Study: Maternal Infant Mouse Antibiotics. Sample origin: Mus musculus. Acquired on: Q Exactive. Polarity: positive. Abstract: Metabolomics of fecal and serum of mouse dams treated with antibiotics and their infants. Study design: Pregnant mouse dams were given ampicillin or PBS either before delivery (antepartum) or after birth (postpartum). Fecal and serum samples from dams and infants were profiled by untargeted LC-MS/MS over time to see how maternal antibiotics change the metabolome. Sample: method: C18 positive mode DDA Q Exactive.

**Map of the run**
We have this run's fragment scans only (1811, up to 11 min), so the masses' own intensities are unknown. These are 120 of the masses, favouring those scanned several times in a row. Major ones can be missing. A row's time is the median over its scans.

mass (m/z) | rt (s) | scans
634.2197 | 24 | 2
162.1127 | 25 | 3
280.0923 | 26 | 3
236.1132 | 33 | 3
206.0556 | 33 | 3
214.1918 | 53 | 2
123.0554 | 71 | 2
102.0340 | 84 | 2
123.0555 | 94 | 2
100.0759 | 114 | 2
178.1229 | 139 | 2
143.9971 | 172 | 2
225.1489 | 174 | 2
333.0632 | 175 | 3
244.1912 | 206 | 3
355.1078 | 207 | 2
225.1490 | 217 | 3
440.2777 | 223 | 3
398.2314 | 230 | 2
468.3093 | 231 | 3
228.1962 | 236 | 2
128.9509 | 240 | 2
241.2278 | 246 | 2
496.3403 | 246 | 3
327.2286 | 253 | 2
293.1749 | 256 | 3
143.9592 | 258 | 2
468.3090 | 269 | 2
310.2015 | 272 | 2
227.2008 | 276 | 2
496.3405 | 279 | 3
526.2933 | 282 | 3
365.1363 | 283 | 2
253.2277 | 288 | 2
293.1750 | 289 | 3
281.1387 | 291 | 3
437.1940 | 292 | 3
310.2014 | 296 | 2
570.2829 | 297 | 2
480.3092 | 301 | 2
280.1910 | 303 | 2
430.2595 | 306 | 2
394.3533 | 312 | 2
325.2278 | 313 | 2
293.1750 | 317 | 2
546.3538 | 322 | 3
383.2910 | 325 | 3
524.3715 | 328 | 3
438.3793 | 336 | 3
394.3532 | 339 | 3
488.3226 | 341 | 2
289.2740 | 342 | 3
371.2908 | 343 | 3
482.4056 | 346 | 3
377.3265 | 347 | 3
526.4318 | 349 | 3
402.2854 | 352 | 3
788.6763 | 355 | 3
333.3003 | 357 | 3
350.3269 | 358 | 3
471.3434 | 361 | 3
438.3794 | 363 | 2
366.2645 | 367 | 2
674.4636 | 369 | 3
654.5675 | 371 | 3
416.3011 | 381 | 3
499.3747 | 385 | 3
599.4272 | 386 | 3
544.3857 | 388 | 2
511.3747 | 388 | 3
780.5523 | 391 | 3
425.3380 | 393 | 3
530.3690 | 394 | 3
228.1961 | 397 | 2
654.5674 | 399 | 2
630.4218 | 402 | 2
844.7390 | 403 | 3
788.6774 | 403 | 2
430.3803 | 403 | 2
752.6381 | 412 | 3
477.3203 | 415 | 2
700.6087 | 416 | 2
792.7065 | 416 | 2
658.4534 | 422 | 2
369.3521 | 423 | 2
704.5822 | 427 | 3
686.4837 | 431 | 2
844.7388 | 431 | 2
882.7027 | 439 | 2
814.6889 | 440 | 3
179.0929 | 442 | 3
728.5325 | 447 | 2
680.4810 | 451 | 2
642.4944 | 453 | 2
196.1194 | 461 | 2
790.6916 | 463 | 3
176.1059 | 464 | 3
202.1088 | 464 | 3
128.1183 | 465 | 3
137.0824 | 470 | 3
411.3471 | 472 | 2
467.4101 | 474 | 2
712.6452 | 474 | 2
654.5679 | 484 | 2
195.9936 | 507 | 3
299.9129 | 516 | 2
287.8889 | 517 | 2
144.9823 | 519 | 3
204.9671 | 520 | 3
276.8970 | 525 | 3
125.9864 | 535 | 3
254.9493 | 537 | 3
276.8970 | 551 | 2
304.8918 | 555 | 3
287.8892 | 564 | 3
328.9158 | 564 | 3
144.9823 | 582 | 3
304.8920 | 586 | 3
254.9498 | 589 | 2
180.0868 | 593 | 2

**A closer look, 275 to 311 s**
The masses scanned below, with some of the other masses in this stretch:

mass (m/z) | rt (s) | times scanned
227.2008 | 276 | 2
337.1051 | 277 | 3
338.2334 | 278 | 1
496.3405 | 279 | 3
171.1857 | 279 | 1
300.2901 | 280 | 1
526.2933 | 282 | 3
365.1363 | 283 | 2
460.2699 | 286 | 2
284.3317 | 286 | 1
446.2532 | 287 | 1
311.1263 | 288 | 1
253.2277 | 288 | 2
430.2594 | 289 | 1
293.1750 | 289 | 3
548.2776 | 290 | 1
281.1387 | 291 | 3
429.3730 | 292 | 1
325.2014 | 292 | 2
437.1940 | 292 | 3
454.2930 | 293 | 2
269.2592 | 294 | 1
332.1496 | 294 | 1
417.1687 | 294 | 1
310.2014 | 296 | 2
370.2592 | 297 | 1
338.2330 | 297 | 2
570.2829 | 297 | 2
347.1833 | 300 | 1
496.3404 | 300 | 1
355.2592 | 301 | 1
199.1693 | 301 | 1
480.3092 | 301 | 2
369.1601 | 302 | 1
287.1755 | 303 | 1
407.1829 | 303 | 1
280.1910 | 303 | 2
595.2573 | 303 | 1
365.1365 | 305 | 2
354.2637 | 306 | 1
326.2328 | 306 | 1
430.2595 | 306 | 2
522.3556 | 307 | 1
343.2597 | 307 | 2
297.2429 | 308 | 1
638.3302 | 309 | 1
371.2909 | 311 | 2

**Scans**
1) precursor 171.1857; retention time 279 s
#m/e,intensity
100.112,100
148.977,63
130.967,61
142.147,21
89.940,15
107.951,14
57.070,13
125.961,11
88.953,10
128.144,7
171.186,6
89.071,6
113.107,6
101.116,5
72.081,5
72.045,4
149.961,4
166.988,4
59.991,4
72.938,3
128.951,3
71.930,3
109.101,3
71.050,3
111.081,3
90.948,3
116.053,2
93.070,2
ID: The ion is C10H23N2+. A better scan would help confirm this. Much of the strong signal is not assigned to this ion.

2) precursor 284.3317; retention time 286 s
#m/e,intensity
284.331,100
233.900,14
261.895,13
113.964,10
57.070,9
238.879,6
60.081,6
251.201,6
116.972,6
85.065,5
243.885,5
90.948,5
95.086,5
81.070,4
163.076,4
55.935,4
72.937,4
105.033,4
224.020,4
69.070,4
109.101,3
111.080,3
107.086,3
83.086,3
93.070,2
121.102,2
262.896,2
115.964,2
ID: Best ion formula, uncertain: C19H42N+. A better scan would help confirm this.

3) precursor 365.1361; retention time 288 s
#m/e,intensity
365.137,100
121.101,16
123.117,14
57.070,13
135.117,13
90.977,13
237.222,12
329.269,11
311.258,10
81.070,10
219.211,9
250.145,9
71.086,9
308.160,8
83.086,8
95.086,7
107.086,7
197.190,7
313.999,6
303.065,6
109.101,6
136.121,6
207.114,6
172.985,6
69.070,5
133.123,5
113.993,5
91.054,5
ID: Best ion formula, uncertain: C20H22NaO5+. (p = 0.55).
Peaks:
57.070 C4H9+
69.070 C5H9+
71.086 C5H11+
81.070 C6H9+
83.086 C6H11+
91.054 C7H7+
95.086 C7H11+
107.086 C8H11+
109.101 C8H13+
121.101 C9H13+
123.117 C9H15+
135.117 C10H15+
365.137 C20H22NaO5+ precursor

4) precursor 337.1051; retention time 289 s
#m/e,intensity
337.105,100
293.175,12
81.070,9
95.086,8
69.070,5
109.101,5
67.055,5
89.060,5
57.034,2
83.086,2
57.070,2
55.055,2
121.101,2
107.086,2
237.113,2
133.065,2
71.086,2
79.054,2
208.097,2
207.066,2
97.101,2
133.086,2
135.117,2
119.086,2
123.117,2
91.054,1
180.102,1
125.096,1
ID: Ion C18H18NaO5+, likely [M+Na]+ of C18H18O5; structure open. (p = 0.72).
Peaks:
55.055 C4H7+
57.034 C3H5O+
57.070 C4H9+
67.055 C5H7+
69.070 C5H9+
71.086 C5H11+
79.054 C6H7+
81.070 C6H9+
83.086 C6H11+
91.054 C7H7+
95.086 C7H11+
97.101 C7H13+
107.086 C8H11+
109.101 C8H13+
119.086 C9H11+
121.101 C9H13+
125.096 C8H13O+
133.065 C9H9O+
135.117 C10H15+
207.066 C11H11O4+
337.105 C18H18NaO5+ precursor

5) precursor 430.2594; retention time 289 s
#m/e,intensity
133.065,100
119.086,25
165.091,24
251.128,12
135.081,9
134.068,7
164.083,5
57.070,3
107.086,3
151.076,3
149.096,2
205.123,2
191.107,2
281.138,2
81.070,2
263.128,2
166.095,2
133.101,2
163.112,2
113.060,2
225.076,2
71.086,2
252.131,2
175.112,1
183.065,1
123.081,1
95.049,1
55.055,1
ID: Best ion formula, uncertain: C25H36NO5+. This ion alone may not settle the call. (p = 0.54).
Peaks:
119.086 C9H11+
133.065 C9H9O+
135.081 C9H11O+
165.091 C10H13O2+
251.128 C14H19O4+

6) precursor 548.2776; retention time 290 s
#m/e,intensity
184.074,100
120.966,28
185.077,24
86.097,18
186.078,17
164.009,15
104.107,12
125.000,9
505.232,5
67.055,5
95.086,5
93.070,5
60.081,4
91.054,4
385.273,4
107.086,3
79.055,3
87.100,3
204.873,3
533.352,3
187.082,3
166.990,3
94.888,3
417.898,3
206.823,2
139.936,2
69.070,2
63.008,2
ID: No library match. Formula: undetermined. By mass alone: 104.107 C5H14NO+, 86.097 C5H12N+, 67.055 C5H7+.

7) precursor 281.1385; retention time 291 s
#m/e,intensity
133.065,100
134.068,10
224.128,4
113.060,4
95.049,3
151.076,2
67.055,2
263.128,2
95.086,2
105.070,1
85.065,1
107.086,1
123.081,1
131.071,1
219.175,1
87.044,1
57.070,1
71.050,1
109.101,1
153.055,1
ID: Ion C15H21O5+, likely [M+H]+ of C15H20O5; structure open. (p = 0.86).
Peaks:
133.065 C9H9O+

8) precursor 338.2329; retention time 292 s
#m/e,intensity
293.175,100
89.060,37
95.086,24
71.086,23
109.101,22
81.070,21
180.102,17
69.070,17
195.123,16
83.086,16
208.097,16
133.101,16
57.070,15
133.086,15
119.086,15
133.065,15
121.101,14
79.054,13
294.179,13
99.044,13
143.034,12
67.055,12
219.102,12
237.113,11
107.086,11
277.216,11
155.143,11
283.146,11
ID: Ion C19H32NO4+, likely [M+NH4]+ of C19H28O4; structure open. (p = 0.83).
Peaks:
57.070 C4H9+
67.055 C5H7+
69.070 C5H9+
71.086 C5H11+
79.054 C6H7+
81.070 C6H9+
83.086 C6H11+
95.086 C7H11+
99.044 C5H7O2+
107.086 C8H11+
109.101 C8H13+
119.086 C9H11+
121.101 C9H13+
133.065 C9H9O+
133.101 C10H13+
143.034 C6H7O4+
155.143 C10H19O+
180.102 C10H14NO2+
208.097 C11H14NO3+
237.113 C13H17O4+
277.216 C18H29O2+ loss of CH3NO2
293.175 C17H25O4+ loss of C2H7N

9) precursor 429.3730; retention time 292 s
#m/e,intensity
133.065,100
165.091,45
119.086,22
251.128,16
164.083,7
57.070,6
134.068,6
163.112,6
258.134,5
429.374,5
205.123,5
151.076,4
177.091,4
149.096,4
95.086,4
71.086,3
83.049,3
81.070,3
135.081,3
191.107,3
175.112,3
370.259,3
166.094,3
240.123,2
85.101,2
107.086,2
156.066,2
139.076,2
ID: Ion C29H49O2+, likely [M+H]+ of C29H48O2; structure open. (p = 0.77). Likely class: Prenol lipids.
Peaks:
57.070 C4H9+
119.086 C9H11+
133.065 C9H9O+
151.076 C9H11O2+
163.112 C11H15O+
165.091 C10H13O2+
177.091 C11H13O2+
205.123 C13H17O2+
429.374 C29H49O2+ precursor

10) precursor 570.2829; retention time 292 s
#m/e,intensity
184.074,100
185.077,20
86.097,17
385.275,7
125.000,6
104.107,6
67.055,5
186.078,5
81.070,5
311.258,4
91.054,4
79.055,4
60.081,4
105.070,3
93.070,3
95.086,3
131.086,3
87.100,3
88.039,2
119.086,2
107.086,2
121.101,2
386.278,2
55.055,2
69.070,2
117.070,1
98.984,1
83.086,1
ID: Tentatively the lipid LPS 22:6 (C28H44NO9P, [M+H]+). This spectrum alone may not be enough to confirm it. (p = 0.58).
Peaks:
67.055 C5H7+
79.055 C6H7+
81.070 C6H9+
86.097 C5H12N+
91.054 C7H7+
104.107 C5H14NO+
125.000 C2H6O4P+
184.074 C5H15NO4P+
311.258 C19H35O3+
385.275 C25H37O3+

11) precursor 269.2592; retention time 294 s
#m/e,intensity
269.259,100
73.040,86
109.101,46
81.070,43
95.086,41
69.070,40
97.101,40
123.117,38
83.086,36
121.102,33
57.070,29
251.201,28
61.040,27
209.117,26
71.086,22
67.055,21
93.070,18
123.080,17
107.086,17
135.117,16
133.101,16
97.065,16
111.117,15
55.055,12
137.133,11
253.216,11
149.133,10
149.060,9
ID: Ion C16H33N2O+, likely [M+H]+ of C16H32N2O; structure open. (p = 0.76).
Peaks:
55.055 C4H7+
57.070 C4H9+
67.055 C5H7+
69.070 C5H9+
71.086 C5H11+
73.040 C2H5N2O+
81.070 C6H9+
83.086 C6H11+
93.070 C7H9+
95.086 C7H11+
97.065 C6H9O+
97.101 C7H13+
107.086 C8H11+
109.101 C8H13+
111.117 C8H15+
121.102 C9H13+
123.080 C8H11O+
123.117 C9H15+
133.101 C10H13+
135.117 C10H15+
137.133 C10H17+
269.259 C16H33N2O+ precursor

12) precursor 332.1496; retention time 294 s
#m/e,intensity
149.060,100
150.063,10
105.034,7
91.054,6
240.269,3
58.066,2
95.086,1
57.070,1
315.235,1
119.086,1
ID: Likely Diethylene glycol dibenzoate, O=C(OCCOCCOC(=O)c1ccccc1)c1ccccc1 or a close isomer (C18H18O5, [M+NH4]+). (p = 0.89). Likely class: Benzene and substituted derivatives.
Peaks:
91.054 C7H7+
105.034 C7H5O+
149.060 C9H9O2+
Chance of each structure for C18H18O5 [M+NH4]+:
Diethylene glycol dibenzoate, O=C(OCCOCCOC(=O)c1ccccc1)c1ccccc1, p=0.49
not listed, p=0.51

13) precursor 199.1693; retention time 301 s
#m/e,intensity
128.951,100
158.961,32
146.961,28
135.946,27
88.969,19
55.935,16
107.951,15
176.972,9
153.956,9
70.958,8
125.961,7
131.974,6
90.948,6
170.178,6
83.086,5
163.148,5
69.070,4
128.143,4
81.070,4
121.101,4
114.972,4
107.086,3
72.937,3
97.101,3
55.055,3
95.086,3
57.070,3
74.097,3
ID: Ion C12H23O2+, likely [M+H]+ of C12H22O2; structure open. Much of the strong signal is not assigned to this ion.

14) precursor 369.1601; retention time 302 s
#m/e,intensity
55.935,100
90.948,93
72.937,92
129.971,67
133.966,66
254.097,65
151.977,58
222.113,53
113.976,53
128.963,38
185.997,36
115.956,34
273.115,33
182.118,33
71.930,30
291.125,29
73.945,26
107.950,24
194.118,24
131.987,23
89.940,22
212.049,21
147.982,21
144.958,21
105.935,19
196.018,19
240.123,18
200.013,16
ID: Likely iron adduct ion: FeC17H31NO4+. (p = 0.77)

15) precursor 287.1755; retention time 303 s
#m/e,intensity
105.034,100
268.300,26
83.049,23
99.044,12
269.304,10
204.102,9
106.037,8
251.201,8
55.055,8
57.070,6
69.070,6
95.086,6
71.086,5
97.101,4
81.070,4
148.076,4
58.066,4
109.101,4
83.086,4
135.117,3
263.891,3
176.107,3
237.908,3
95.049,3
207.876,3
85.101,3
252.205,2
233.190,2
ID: Best ion formula, uncertain: C17H23N2O2+. (p = 0.60).
Peaks:
55.055 C4H7+
57.070 C4H9+
69.070 C5H9+
71.086 C5H11+
83.049 C5H7O+
95.086 C7H11+
97.101 C7H13+
99.044 C5H7O2+
105.034 C7H5O+
204.102 C12H14NO2+ loss of C5H9N

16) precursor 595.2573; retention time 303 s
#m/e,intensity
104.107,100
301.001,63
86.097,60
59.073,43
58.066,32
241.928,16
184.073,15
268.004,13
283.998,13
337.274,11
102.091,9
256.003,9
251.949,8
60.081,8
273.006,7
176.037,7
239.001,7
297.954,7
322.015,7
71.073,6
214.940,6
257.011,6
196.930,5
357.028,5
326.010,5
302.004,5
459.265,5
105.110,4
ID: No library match. Formula: undetermined. By mass alone: 104.107 C5H14NO+, 102.091 C5H12NO+, 86.097 C5H12N+, 60.081 C3H10N+, 58.066 C3H8N+. Often a marker: 104.107 (choline); isomers are possible.

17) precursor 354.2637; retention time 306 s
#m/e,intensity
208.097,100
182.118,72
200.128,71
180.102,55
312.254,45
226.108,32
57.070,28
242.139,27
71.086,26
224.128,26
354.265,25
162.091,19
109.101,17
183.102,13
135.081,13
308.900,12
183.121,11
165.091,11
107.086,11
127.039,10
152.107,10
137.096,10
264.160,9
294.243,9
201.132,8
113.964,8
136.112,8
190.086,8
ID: Ion C20H36NO4+, likely [M+H]+ of C20H35NO4; structure open. (p = 0.75).
Peaks:
57.070 C4H9+
71.086 C5H11+
107.086 C8H11+
109.101 C8H13+
127.039 C6H7O3+
135.081 C9H11O+
136.112 C9H14N+
137.096 C9H13O+
152.107 C9H14NO+
162.091 C10H12NO+
165.091 C10H13O2+
180.102 C10H14NO2+
182.118 C10H16NO2+
183.102 C10H15O3+
190.086 C11H12NO2+
200.128 C10H18NO3+
224.128 C12H18NO3+
226.108 C11H16NO4+
242.139 C12H20NO4+
294.243 C18H32NO2+ loss of C2H4O2
312.254 C18H34NO3+ loss of C2H2O
354.265 C20H36NO4+ precursor

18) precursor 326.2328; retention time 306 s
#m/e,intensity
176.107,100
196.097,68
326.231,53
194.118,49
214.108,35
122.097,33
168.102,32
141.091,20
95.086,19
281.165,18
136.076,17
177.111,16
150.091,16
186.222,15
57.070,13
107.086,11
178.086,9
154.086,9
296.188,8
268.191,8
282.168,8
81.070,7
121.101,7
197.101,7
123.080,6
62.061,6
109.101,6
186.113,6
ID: Ion C18H32NO4+, likely [M+H]+ of C18H31NO4; structure open. (p = 0.82).
Peaks:
57.070 C4H9+
62.061 C2H8NO+
81.070 C6H9+
95.086 C7H11+
107.086 C8H11+
109.101 C8H13+
121.101 C9H13+
122.097 C8H12N+
123.080 C8H11O+
136.076 C8H10NO+
141.091 C8H13O2+
150.091 C9H12NO+
154.086 C8H12NO2+
168.102 C9H14NO2+
176.107 C11H14NO+
178.086 C10H12NO2+
186.113 C9H16NO3+
186.222 C12H28N+
194.118 C11H16NO2+
196.097 C10H14NO3+
214.108 C10H16NO4+
268.191 C15H26NO3+ loss of C3H6O
326.231 C18H32NO4+ precursor

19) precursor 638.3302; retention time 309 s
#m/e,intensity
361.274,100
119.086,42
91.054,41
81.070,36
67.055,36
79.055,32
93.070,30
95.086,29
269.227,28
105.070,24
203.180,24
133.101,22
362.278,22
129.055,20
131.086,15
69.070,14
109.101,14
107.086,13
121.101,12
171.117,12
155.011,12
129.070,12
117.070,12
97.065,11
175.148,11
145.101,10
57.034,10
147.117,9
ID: Probably LPI 20:4, C29H49O12P, as [M+NH4]+. (p = 0.85).
Peaks:
57.034 C3H5O+
67.055 C5H7+
69.070 C5H9+
79.055 C6H7+
81.070 C6H9+
91.054 C7H7+
93.070 C7H9+
95.086 C7H11+
97.065 C6H9O+
105.070 C8H9+
107.086 C8H11+
109.101 C8H13+
117.070 C9H9+
119.086 C9H11+
121.101 C9H13+
129.055 C6H9O3+
129.070 C10H9+
131.086 C10H11+
133.101 C10H13+
145.101 C11H13+
147.117 C11H15+
155.011 C3H8O5P+
171.117 C13H15+
175.148 C13H19+
203.180 C15H23+
269.227 C20H29+
361.274 C23H37O3+

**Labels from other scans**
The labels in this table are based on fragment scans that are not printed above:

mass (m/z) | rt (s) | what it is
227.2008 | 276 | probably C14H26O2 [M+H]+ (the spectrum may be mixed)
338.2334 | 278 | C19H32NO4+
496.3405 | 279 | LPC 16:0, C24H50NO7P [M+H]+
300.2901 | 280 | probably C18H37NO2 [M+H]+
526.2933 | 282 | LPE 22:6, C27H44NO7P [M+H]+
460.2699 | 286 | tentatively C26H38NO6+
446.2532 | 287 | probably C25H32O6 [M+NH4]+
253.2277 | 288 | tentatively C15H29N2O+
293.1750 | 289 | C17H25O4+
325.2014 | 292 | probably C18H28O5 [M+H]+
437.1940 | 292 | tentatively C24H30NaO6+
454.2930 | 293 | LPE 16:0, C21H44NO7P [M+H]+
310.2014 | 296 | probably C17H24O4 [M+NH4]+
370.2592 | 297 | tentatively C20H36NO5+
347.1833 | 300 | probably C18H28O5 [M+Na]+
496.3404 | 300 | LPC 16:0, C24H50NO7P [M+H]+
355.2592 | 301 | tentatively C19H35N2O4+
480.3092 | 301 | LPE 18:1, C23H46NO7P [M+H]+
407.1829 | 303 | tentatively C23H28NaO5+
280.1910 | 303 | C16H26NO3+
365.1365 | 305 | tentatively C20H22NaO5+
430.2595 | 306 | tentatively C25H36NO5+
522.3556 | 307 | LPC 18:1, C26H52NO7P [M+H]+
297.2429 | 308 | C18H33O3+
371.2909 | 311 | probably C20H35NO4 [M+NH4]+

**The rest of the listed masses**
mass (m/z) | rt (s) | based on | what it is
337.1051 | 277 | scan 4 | probably C18H18O5 [M+Na]+
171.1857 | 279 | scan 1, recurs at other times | probably C10H23N2+ (the spectrum may be mixed) (perhaps background, or a peak's tail)
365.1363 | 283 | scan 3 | tentatively C20H22NaO5+
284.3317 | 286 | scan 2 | tentatively C19H42N+
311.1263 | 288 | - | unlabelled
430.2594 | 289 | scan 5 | tentatively C25H36NO5+
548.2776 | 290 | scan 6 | unlabelled
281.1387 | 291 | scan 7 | probably C15H20O5 [M+H]+
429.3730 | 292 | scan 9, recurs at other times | probably C29H48O2 [M+H]+ (perhaps background, or a peak's tail)
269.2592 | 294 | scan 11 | probably C16H32N2O [M+H]+
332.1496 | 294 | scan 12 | likely Diethylene glycol dibenzoate or an isomer, C18H18O5 [M+NH4]+, usually a lab contaminant
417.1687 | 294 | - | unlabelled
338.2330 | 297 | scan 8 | probably C19H28O4 [M+NH4]+
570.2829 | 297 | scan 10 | tentatively LPS 22:6, C28H44NO9P [M+H]+
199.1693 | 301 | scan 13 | probably C12H22O2 [M+H]+ (the spectrum may be mixed)
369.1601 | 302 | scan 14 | probably an iron adduct ion
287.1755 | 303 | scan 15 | tentatively C17H23N2O2+
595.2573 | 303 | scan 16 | unlabelled
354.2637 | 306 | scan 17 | probably C20H35NO4 [M+H]+
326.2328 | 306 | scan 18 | probably C18H31NO4 [M+H]+
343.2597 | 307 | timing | probably [M+NH4]+ of the molecule that gives 326.2328 (C18H31NO4)
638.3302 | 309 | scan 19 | likely LPI 20:4, C29H49O12P [M+NH4]+

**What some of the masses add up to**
- At 306 s, 2 masses probably come from one molecule, C18H31NO4: 326.2328 [M+H]+ and 343.2597 [M+NH4]+.